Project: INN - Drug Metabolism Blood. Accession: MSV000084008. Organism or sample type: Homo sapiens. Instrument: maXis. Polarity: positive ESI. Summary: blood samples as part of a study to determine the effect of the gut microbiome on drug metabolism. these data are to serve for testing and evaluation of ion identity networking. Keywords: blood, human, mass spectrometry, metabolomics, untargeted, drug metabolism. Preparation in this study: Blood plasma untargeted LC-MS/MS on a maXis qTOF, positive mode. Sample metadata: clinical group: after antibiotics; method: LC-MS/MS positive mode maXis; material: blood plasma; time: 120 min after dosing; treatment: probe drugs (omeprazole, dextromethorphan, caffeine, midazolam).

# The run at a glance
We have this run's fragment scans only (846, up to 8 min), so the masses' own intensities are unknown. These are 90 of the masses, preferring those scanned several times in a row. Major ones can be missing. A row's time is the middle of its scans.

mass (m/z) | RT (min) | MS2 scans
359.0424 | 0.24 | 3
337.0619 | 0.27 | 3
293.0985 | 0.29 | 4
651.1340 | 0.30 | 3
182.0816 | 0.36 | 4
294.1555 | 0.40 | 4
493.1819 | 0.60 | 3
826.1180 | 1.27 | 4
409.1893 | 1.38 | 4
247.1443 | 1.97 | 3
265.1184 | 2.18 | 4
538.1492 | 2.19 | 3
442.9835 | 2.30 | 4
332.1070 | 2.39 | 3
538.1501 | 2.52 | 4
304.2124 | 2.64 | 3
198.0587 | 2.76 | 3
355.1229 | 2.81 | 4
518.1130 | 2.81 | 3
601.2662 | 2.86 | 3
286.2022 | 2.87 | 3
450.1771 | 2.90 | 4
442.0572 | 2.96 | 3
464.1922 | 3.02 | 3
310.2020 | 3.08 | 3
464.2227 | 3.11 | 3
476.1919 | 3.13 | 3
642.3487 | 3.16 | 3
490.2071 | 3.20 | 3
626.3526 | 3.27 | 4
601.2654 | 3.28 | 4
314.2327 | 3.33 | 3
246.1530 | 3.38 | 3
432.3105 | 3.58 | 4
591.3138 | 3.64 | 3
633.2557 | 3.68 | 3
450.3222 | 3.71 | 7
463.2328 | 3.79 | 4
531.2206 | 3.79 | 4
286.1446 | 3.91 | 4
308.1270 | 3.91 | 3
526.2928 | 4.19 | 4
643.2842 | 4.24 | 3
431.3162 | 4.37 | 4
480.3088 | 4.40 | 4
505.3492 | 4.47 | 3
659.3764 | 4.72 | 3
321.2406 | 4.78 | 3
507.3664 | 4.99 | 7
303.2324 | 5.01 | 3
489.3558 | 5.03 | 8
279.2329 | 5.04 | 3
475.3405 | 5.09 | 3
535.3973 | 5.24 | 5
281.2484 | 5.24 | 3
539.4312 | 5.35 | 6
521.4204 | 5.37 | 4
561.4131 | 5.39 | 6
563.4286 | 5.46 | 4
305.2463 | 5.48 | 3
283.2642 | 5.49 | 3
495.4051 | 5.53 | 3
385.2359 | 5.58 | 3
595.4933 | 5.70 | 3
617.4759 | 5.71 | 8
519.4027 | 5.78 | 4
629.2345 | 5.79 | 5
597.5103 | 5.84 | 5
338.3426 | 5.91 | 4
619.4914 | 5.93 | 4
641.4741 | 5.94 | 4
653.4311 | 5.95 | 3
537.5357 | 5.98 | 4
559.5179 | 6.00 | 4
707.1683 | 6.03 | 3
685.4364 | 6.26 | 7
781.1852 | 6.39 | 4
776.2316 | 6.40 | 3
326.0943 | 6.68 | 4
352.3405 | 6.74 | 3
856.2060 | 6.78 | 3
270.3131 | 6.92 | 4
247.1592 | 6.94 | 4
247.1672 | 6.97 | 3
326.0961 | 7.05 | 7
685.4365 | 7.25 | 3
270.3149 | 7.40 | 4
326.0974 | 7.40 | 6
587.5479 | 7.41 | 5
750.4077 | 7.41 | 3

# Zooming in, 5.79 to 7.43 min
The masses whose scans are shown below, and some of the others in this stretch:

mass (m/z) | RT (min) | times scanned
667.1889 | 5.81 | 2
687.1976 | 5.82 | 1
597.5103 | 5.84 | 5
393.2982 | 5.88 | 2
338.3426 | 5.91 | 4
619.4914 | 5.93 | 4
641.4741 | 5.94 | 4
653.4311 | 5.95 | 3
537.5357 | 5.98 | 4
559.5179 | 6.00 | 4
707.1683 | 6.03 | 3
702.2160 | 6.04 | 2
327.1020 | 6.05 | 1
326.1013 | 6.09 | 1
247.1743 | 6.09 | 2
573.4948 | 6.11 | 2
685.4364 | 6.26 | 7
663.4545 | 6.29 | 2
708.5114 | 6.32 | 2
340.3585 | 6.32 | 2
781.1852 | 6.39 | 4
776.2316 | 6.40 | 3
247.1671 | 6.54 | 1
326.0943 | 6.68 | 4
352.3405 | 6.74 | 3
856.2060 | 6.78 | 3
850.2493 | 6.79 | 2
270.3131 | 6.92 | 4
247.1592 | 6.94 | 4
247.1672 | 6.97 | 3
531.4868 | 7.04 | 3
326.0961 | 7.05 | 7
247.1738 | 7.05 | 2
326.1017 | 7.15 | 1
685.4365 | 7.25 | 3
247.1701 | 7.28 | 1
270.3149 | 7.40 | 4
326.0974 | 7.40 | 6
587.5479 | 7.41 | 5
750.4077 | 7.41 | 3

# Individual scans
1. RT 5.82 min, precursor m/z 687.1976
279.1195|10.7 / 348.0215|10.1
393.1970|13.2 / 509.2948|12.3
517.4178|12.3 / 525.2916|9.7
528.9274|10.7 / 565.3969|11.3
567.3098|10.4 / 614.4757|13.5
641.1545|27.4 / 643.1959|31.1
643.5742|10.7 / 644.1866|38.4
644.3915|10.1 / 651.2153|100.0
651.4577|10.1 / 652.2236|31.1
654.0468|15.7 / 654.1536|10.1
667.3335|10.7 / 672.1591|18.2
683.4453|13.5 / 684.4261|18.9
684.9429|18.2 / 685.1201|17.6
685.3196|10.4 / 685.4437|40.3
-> Neutral losses: HCl to 651.2153, HNCO to 644.1866, C2H6O to 641.1545.

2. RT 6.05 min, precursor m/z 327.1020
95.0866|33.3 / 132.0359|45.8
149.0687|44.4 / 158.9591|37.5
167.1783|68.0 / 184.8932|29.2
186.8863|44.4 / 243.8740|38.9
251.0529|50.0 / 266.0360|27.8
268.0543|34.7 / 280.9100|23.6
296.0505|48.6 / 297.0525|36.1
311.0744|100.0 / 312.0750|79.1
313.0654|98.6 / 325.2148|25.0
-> Low-mass fragments fit 95.0866 C7H11+.

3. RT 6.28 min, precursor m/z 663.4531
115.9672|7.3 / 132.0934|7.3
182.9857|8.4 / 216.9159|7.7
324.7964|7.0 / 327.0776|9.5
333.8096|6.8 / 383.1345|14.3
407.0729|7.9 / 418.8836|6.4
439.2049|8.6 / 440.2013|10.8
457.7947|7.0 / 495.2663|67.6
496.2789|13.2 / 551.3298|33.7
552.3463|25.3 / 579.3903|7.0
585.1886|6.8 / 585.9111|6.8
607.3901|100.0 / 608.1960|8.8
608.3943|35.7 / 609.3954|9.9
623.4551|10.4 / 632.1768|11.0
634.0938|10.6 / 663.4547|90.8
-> C42H64O4P+; most likely C42H63O4P as [M+H]+. No structure assigned. Class: Organic phosphoric acids and derivatives.
Structure candidates for C42H63O4P [M+H]+, most likely first:
  23% Tris(2,4-di-tert-butylphenyl)phosphate, CC(C)(C)c1ccc(OP(=O)(Oc2ccc(C(C)(C)C)cc2C(C)(C)C)Oc2ccc(C(C)(C)C)cc2C(C)(C)C)c(C(C)(C)C)c1
  3% tris(2,5-ditert-butylphenyl) phosphate, CC(C)(C)c1ccc(C(C)(C)C)c(OP(=O)(Oc2cc(C(C)(C)C)ccc2C(C)(C)C)Oc2cc(C(C)(C)C)ccc2C(C)(C)C)c1
  74% other
Annotated peaks:
  182.9857 C7H4O4P+
  439.2049 C26H32O4P+
  495.2663 C30H40O4P+ (C12H24 lost)
  551.3298 C34H48O4P+ (C8H16 lost)
  579.3903 C37H56O3P+ (C5H8O lost)
  607.3901 C38H56O4P+ (C4H8 lost)
  663.4547 C42H64O4P+ precursor

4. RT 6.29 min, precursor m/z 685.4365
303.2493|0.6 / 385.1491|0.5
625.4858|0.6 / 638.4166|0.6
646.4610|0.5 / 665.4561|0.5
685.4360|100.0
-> Appears at about the same time as scan 3, and together they fit one molecule, C42H63O4P, as [M+H]+ there and [M+Na]+ here. That would make the ion C42H63NaO4P+.

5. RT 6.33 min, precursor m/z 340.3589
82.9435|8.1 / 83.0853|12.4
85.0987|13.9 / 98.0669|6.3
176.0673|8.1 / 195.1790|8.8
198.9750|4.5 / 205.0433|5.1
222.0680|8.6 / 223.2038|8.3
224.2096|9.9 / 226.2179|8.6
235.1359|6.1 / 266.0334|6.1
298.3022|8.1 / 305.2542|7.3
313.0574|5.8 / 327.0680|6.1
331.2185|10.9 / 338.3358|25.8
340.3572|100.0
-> Tentative composition C22H46NO+. A better scan would help confirm this.

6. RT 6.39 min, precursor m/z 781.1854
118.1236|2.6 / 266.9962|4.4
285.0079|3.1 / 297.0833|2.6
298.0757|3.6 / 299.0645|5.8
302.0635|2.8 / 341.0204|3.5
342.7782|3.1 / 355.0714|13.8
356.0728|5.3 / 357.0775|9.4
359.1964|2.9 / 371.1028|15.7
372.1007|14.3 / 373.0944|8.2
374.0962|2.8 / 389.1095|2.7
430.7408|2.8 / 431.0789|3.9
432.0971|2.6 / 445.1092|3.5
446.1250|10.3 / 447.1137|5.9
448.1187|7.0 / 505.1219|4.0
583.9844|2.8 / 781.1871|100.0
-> Low-mass fragments fit 118.1236 C6H16NO+.

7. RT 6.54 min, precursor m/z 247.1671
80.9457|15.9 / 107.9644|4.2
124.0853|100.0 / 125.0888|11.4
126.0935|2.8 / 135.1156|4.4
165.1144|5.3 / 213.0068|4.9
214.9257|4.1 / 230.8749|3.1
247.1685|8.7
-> Tentative composition C12H19N6+. A better scan would help confirm this.
Annotated peaks:
  124.0853 C6H10N3+ (C6H9N3 lost)
  165.1144 C8H13N4+ (C4H6N2 lost)
  247.1685 C12H19N6+ precursor

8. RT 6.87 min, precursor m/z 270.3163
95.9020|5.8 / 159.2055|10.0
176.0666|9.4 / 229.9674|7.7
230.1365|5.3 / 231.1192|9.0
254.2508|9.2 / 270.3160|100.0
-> Tentative composition C18H40N+.

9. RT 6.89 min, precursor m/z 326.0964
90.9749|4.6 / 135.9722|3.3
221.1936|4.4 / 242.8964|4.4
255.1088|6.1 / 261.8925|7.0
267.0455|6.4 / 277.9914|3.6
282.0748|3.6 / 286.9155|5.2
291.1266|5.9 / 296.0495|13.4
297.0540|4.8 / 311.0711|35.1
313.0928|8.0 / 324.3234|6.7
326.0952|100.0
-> Formula candidates: C16H21ClNO2S+, score 0.11.

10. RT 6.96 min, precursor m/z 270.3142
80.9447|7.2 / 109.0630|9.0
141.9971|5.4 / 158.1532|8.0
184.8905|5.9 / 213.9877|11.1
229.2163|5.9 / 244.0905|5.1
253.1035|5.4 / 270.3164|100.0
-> Tentative composition C18H40N+. A better scan would help confirm this.

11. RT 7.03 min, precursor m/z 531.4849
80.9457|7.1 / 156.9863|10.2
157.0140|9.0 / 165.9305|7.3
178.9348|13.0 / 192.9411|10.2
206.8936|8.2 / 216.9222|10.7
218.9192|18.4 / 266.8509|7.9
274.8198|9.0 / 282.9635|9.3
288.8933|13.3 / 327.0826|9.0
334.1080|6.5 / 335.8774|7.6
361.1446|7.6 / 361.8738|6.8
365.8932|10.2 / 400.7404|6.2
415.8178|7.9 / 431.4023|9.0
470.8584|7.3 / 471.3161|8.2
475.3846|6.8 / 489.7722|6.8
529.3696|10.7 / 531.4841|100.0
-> The ion is C32H64N2NaO2+. Another ion of the same compound would help confirm this.

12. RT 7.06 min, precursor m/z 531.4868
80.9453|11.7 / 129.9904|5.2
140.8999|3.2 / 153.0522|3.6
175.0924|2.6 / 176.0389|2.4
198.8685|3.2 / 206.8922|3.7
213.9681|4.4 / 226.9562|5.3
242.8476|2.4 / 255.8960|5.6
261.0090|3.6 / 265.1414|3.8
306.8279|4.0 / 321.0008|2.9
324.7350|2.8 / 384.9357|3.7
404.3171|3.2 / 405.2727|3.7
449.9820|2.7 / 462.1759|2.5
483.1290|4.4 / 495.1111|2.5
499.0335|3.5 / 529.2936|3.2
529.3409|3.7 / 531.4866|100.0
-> The ion is C32H64N2NaO2+. Another ion of the same compound would help confirm this.

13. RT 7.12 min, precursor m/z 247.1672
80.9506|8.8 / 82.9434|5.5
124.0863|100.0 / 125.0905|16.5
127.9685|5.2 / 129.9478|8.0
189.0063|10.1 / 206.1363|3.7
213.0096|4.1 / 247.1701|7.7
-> The ion is C12H19N6+. A better scan would help confirm this.
Annotated peaks:
  124.0863 C6H10N3+ (C6H9N3 lost)

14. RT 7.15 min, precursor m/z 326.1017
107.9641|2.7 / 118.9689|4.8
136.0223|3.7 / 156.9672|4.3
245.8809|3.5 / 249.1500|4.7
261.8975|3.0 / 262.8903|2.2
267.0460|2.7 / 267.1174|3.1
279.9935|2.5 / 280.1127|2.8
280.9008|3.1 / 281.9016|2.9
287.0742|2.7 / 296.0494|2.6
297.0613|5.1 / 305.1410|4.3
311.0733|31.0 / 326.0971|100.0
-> Formula candidates: C11H21NO8P+, score 0.11.

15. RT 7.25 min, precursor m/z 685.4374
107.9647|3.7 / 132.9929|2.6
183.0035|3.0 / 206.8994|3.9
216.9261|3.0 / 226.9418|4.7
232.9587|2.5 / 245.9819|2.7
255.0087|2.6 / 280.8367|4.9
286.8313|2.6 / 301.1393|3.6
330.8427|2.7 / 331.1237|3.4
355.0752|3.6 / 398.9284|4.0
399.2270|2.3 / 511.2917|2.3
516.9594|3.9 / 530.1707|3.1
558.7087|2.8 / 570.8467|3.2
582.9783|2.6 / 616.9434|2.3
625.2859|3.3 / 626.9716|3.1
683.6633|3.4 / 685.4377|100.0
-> Reads as siloxane background ion. A better scan would help confirm this.

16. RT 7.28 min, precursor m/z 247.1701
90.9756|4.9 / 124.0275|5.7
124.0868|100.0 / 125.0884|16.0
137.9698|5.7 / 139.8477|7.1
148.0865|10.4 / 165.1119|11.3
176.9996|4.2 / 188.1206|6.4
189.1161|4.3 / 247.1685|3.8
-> Tentative composition C16H23O2+.

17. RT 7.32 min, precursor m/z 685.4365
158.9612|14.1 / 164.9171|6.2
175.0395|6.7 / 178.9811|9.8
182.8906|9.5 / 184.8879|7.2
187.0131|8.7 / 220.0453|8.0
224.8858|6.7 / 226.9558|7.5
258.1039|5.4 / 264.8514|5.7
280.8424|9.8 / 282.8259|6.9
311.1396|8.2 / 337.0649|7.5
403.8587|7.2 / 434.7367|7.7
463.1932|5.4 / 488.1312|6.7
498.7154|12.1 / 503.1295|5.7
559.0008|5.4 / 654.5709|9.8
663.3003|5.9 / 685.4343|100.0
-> Reads as siloxane background ion. A better scan would help confirm this.

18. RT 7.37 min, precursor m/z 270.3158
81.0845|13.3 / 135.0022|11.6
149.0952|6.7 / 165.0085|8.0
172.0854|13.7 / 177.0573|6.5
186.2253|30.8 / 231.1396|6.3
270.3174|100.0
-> Tentative composition C18H40N+. A better scan would help confirm this.

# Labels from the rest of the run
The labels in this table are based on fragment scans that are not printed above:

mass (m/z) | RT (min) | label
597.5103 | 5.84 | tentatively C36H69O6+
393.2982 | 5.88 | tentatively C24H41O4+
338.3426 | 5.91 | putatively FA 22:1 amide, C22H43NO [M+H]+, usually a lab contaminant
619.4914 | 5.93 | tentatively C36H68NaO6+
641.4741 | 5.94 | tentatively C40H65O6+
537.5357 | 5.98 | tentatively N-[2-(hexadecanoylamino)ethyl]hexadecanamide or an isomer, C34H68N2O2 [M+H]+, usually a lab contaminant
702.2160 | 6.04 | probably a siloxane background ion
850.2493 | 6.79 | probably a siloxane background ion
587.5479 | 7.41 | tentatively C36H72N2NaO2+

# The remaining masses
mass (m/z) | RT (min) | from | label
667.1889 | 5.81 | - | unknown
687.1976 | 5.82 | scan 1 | unknown
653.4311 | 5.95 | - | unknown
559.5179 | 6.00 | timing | probably [M+Na]+ of the molecule that gives 537.5357 (tentatively N-[2-(hexadecanoylamino)ethyl]hexadecanamide or an isomer), usually a lab contaminant
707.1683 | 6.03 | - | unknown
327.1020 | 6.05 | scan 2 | unknown
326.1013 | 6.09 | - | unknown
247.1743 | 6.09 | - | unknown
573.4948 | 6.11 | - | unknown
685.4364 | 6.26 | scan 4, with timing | probably [M+Na]+ of the molecule that gives 663.4545 (C42H63O4P)
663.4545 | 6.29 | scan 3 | probably C42H63O4P [M+H]+
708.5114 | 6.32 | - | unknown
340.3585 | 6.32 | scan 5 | tentatively C22H46NO+
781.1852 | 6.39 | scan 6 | unknown
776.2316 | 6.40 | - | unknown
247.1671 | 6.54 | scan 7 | tentatively C12H19N6+
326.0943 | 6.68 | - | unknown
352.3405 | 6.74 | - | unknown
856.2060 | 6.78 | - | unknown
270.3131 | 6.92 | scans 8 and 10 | tentatively C18H40N+
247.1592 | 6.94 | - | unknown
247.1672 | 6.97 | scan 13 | probably C12H19N6+
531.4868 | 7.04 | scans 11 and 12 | probably C32H64N2NaO2+
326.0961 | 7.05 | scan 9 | unknown
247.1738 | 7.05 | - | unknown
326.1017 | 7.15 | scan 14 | unknown
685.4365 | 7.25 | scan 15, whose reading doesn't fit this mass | unknown
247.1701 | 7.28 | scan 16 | tentatively C16H23O2+
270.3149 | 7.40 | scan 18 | tentatively C18H40N+
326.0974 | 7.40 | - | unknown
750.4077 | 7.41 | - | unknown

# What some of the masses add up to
- At 5.98 min, 2 masses probably come from one molecule, tentatively N-[2-(hexadecanoylamino)ethyl]hexadecanamide or an isomer (C34H68N2O2), usually a lab contaminant: 537.5357 [M+H]+ and 559.5179 [M+Na]+.
- At 6.29 min, 2 masses probably come from one molecule, C42H63O4P: 663.4545 [M+H]+ and 685.4364 [M+Na]+.